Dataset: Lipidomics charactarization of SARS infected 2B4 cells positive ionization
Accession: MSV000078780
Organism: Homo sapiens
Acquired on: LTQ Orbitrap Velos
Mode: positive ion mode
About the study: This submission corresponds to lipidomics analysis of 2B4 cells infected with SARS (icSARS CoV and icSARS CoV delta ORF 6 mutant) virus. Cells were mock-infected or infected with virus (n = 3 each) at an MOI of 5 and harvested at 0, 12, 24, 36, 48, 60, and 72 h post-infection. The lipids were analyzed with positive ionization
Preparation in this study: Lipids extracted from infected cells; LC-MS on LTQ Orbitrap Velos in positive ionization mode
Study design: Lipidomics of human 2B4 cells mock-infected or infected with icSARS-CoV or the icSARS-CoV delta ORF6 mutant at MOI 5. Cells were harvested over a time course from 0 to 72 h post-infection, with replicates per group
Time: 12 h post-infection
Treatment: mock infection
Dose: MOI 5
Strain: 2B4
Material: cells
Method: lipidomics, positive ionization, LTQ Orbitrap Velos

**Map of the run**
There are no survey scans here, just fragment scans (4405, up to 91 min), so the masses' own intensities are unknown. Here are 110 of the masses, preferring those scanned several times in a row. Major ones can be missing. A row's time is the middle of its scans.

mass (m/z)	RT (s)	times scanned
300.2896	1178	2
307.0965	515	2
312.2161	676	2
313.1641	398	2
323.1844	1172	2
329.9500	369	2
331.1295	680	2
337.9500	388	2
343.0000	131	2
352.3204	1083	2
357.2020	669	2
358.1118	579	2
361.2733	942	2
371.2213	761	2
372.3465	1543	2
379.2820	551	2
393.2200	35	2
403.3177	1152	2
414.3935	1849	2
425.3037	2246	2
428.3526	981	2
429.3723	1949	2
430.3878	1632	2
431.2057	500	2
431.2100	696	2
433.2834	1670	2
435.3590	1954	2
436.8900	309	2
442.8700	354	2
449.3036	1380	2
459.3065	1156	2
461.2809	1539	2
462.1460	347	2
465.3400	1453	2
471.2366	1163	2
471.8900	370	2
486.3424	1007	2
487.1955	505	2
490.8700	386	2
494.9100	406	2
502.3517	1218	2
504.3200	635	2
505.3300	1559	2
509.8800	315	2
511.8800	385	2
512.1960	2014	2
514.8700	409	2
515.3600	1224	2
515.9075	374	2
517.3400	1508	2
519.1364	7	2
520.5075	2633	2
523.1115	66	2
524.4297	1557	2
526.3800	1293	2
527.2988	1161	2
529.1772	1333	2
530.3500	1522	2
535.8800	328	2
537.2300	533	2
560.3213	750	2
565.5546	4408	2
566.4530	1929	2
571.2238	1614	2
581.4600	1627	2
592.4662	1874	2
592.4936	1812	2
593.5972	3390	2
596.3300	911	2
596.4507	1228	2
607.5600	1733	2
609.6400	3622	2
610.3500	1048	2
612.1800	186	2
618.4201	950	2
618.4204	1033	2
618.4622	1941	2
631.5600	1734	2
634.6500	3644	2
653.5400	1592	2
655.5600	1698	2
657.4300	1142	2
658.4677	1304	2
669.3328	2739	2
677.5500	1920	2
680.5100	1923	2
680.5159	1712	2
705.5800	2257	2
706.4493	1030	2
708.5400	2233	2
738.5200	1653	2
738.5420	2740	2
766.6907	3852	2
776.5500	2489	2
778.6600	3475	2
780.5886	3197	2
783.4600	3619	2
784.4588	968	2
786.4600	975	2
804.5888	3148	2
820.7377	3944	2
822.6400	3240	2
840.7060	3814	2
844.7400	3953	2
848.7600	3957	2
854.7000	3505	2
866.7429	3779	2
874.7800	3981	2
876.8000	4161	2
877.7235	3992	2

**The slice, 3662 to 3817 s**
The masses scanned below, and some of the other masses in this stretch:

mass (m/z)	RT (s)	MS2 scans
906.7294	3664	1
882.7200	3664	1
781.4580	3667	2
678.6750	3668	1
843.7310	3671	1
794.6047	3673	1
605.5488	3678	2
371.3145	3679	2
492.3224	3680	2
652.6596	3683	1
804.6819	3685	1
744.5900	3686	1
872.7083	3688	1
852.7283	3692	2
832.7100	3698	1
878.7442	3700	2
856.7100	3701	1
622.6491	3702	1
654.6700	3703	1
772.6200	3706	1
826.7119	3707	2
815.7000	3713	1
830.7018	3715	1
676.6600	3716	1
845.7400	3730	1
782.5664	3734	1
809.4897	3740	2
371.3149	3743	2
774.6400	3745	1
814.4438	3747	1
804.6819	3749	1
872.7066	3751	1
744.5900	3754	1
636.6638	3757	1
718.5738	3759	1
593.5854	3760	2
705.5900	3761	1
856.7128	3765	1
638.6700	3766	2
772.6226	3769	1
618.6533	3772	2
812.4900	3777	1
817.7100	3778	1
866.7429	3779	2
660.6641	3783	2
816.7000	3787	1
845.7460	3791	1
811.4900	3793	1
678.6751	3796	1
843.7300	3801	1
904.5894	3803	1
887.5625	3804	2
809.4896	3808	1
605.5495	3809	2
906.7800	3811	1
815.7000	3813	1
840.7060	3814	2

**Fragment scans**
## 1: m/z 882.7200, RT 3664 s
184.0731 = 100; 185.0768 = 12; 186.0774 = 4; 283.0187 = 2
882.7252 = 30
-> Probably PC O-44:4, C52H98NO7P, as [M+H]+. What was isolated is the M+2 isotope of that ion.

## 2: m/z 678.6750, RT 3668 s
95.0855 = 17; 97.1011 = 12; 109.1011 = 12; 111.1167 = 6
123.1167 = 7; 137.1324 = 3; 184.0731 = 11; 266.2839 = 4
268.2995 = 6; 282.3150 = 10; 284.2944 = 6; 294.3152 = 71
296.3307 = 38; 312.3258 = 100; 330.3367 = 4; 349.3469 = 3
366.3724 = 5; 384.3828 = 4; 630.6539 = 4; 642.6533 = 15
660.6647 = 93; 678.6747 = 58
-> Tentatively the lipid Cer 44:1;O2 (C44H87NO3, [M+H]+).
Fragment ions:
678.6747 C44H88NO3+ (precursor)
660.6647 C44H86NO2+
642.6533 C44H84NO+
384.3828 C24H50NO2+
366.3724 C24H48NO+
312.3258 C20H42NO+
296.3307 C20H42N+
294.3152 C20H40N+
284.2944 C18H38NO+
282.3150 C19H40N+
268.2995 C18H38N+
123.1167 C9H15+
111.1167 C8H15+
109.1011 C8H13+
97.1011 C7H13+
95.0855 C7H11+

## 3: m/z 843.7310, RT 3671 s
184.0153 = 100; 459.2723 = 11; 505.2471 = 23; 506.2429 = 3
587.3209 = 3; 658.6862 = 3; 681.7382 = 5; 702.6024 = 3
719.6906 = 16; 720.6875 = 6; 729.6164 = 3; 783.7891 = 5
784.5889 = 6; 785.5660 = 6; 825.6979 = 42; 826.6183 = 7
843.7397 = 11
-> Tentatively the lipid SM 44:1;O2 (C49H99N2O6P, [M+H]+). A better scan would help confirm this.
Fragment ions:
843.7397 C49H100N2O6P+ (precursor)
184.0153 C7H7NO3P+

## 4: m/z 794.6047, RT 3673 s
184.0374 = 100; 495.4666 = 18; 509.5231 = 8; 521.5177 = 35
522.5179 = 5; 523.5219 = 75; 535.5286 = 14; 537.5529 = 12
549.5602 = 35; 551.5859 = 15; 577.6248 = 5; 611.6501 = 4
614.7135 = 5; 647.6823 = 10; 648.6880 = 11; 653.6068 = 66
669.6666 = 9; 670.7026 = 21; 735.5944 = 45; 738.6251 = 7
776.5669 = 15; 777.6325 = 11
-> Tentatively the lipid PC 38:3 (C46H86NO8P, [M+H-H2O]+).
Fragment ions:
735.5944 C44H82NO5P+•
611.6501 C44H83+
549.5602 C37H73O2+
523.5219 C38H67+
184.0374 C4H11NO5P+

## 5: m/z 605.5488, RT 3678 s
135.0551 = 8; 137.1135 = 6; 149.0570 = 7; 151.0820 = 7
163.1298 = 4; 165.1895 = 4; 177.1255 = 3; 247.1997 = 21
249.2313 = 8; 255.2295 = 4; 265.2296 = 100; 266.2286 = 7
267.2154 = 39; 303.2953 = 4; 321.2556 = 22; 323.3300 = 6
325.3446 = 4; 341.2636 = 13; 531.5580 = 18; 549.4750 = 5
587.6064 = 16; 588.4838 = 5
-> Tentative composition C39H73O4+. A better scan would help confirm this. Much of the strong signal is not assigned to this ion.

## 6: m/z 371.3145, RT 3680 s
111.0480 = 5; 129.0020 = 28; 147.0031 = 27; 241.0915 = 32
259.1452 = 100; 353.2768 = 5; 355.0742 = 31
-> The ion is C22H43O4+. A better scan would help confirm this. Much of the strong signal is not assigned to this ion.

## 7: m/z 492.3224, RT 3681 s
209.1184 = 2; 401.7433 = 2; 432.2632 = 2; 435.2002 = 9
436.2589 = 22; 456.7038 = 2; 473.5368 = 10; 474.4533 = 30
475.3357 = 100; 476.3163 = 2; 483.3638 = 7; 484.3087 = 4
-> Tentative composition C28H47NO4P+. Another ion of the same compound would help confirm this. Much of the strong signal is not assigned to this ion.

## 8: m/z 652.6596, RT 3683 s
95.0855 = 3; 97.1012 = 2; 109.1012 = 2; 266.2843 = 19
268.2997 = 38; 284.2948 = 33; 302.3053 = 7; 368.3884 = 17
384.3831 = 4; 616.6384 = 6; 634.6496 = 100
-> Cer 42:0;O2, C42H85NO3, [M+H]+ (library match).
Fragment ions:
634.6496 C42H84NO2+
616.6384 C42H82NO+
368.3884 C24H50NO+
302.3053 C18H40NO2+
284.2948 C18H38NO+
268.2997 C18H38N+
266.2843 C18H36N+
109.1012 C8H13+
97.1012 C7H13+
95.0855 C7H11+

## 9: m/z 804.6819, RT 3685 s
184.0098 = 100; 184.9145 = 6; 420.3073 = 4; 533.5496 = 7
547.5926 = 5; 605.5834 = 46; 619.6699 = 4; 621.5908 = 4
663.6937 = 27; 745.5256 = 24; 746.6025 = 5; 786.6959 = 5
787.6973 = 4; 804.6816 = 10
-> Tentative composition C46H95NO7P+. A better scan would help confirm this. Much of the strong signal is not assigned to this ion.

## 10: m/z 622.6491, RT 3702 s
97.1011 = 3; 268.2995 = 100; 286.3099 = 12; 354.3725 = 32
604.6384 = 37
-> Ion C41H84NO2+, likely [M+H]+ of C41H83NO2; structure open.
Chance of each structure for C41H83NO2 [M+H]+:
CCCCCCCCCCCCCCCCCCCCCCC(=O)NC(C)C(O)CCCCCCCCCCCCCCC (in silico), p=19%
not listed, p=81%
Fragment ions:
604.6384 C41H82NO+
354.3725 C23H48NO+
286.3099 C18H40NO+
268.2995 C18H38N+

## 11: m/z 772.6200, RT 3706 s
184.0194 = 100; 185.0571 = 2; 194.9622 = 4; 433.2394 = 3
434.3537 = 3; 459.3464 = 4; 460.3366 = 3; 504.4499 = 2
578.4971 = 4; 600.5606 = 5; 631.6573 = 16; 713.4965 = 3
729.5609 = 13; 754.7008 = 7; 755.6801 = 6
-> Tentative composition C44H87NO7P+. A better scan would help confirm this. Much of the strong signal is not assigned to this ion.

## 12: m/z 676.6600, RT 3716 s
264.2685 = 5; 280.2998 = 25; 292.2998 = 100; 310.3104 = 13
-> The ion is C44H86NO3+. Class: Sphingolipids.
Fragment ions:
310.3104 C20H40NO+
292.2998 C20H38N+
280.2998 C19H38N+
264.2685 C18H34N+

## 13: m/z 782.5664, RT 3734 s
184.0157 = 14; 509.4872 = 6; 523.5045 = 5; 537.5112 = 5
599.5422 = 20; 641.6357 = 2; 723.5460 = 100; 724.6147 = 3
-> Tentative composition C42H82NNaO8P+. A better scan would help confirm this. Much of the strong signal is not assigned to this ion.

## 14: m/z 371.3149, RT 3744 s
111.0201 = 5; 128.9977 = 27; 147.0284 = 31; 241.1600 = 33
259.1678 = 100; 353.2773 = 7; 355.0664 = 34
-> The ion is C22H43O4+. A better scan would help confirm this. Much of the strong signal is not assigned to this ion.

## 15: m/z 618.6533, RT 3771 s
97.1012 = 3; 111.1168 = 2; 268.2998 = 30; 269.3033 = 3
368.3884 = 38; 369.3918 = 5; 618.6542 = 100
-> Ion C42H84NO+, likely [M+H]+ of C42H83NO; structure open.
Chance of each structure for C42H83NO [M+H]+:
N-[(Z)-octadec-9-enyl]tetracosanamide, CCCCCCCCC=CCCCCCCCCNC(=O)CCCCCCCCCCCCCCCCCCCCCCC, p=50%
not listed, p=50%
Fragment ions:
618.6542 C42H84NO+ (precursor)
368.3884 C24H50NO+
268.2998 C18H38N+
111.1168 C8H15+
97.1012 C7H13+

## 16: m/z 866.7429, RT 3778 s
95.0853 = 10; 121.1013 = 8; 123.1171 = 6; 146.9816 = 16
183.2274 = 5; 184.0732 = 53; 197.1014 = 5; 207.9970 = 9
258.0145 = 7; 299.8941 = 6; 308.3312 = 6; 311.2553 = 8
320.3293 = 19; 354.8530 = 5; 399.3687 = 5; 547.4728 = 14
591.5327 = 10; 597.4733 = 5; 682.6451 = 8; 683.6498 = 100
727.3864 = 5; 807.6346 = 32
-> By mass alone: 123.1171 C9H15+, 121.1013 C9H13+, 95.0853 C7H11+.

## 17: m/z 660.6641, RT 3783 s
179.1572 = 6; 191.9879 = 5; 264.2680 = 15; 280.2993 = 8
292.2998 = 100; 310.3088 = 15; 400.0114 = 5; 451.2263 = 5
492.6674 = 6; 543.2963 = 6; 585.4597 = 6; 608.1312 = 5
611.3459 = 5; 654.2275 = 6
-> Reads as inorganic or metal-containing ion. A better scan would help confirm this.

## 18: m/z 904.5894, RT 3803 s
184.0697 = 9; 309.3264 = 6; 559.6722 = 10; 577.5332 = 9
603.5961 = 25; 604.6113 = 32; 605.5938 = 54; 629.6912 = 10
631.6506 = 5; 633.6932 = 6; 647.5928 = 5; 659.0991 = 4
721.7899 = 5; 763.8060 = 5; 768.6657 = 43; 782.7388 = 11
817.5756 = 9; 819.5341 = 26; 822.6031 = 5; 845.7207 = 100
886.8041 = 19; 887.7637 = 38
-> Tentative composition C47H87NO13P+. A better scan would help confirm this.

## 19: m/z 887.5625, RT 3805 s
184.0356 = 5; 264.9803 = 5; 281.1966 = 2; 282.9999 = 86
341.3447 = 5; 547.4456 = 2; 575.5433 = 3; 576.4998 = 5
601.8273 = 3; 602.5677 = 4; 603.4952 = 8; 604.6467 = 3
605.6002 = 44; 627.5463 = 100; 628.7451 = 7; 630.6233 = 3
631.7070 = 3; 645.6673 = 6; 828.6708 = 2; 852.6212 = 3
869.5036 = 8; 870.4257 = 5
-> Ion C47H84O13P+, likely [M+H]+ of C47H83O13P; structure open. A better scan would help confirm this.
Fragment ions:
627.5463 C38H76O4P+
605.6002 C44H77+
603.4952 C38H67O5+
282.9999 C11H8O7P+

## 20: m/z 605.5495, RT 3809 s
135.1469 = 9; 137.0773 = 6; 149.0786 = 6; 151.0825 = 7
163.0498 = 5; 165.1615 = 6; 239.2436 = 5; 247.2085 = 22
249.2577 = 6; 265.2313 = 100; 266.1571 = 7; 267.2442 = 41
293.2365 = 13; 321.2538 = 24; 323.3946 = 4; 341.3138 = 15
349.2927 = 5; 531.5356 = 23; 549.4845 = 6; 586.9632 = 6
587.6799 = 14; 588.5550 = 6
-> The ion is C39H73O4+. A better scan would help confirm this. Much of the strong signal is not assigned to this ion.

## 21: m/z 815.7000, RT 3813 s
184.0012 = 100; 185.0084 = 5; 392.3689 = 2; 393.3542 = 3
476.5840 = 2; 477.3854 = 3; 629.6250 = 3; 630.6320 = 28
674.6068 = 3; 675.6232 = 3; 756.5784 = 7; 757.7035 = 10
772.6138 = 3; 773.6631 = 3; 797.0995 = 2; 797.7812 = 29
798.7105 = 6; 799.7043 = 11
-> Tentative composition C47H96N2O6P+.
Fragment ions:
184.0012 C3H7NO6P+

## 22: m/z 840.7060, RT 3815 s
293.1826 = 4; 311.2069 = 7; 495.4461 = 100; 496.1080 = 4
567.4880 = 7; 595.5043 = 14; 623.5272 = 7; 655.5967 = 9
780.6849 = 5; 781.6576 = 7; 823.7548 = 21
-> The ion is C53H94NO6+.

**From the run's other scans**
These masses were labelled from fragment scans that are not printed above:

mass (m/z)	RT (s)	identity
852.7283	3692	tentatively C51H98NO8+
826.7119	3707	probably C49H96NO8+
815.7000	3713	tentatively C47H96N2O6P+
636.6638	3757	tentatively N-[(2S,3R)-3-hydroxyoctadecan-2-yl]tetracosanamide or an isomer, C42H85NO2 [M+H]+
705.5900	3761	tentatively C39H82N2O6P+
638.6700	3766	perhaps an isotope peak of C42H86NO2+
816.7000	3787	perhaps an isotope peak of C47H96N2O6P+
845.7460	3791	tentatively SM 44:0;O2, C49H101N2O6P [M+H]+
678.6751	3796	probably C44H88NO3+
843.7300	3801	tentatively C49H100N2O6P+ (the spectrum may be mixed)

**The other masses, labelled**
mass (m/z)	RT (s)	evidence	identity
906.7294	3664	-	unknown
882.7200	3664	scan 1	perhaps an isotope peak of C52H99NO7P+
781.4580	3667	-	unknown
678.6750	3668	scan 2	tentatively Cer 44:1;O2, C44H87NO3 [M+H]+
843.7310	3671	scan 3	tentatively SM 44:1;O2, C49H99N2O6P [M+H]+
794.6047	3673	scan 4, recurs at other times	tentatively PC 38:3, C46H86NO8P [M+H-H2O]+ (perhaps background, or a peak's tail)
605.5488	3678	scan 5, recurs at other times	tentatively C39H73O4+ (the spectrum may be mixed) (perhaps background, or a peak's tail)
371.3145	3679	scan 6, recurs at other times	probably C22H43O4+ (the spectrum may be mixed) (perhaps background, or a peak's tail)
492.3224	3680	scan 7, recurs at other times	tentatively C28H47NO4P+ (the spectrum may be mixed) (perhaps background, or a peak's tail)
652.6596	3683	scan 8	putatively Cer 42:0;O2, C42H85NO3 [M+H]+
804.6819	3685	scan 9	tentatively C46H95NO7P+ (the spectrum may be mixed)
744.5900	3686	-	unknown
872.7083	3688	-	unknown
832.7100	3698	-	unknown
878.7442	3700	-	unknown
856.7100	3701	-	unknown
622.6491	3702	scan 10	probably C41H83NO2 [M+H]+
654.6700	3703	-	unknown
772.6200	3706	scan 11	tentatively C44H87NO7P+ (the spectrum may be mixed)
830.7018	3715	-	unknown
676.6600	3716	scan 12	C44H86NO3+
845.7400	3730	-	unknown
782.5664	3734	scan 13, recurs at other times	tentatively C42H82NNaO8P+ (the spectrum may be mixed) (perhaps background, or a peak's tail)
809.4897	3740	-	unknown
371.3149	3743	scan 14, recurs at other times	probably C22H43O4+ (the spectrum may be mixed) (perhaps background, or a peak's tail)
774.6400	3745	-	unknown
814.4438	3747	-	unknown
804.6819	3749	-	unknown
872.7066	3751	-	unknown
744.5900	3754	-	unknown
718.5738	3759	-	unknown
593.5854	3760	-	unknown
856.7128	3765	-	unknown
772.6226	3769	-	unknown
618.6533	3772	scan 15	probably C42H83NO [M+H]+
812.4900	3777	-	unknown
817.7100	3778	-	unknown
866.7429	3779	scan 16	unknown
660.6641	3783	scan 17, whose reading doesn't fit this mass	unknown
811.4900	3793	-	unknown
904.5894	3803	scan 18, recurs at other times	tentatively C47H87NO13P+ (perhaps background, or a peak's tail)
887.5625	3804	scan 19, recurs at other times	probably C47H83O13P [M+H]+ (perhaps background, or a peak's tail)
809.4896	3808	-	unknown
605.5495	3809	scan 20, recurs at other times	probably C39H73O4+ (the spectrum may be mixed) (perhaps background, or a peak's tail)
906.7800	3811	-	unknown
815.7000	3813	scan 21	tentatively C47H96N2O6P+
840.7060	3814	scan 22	probably C53H94NO6+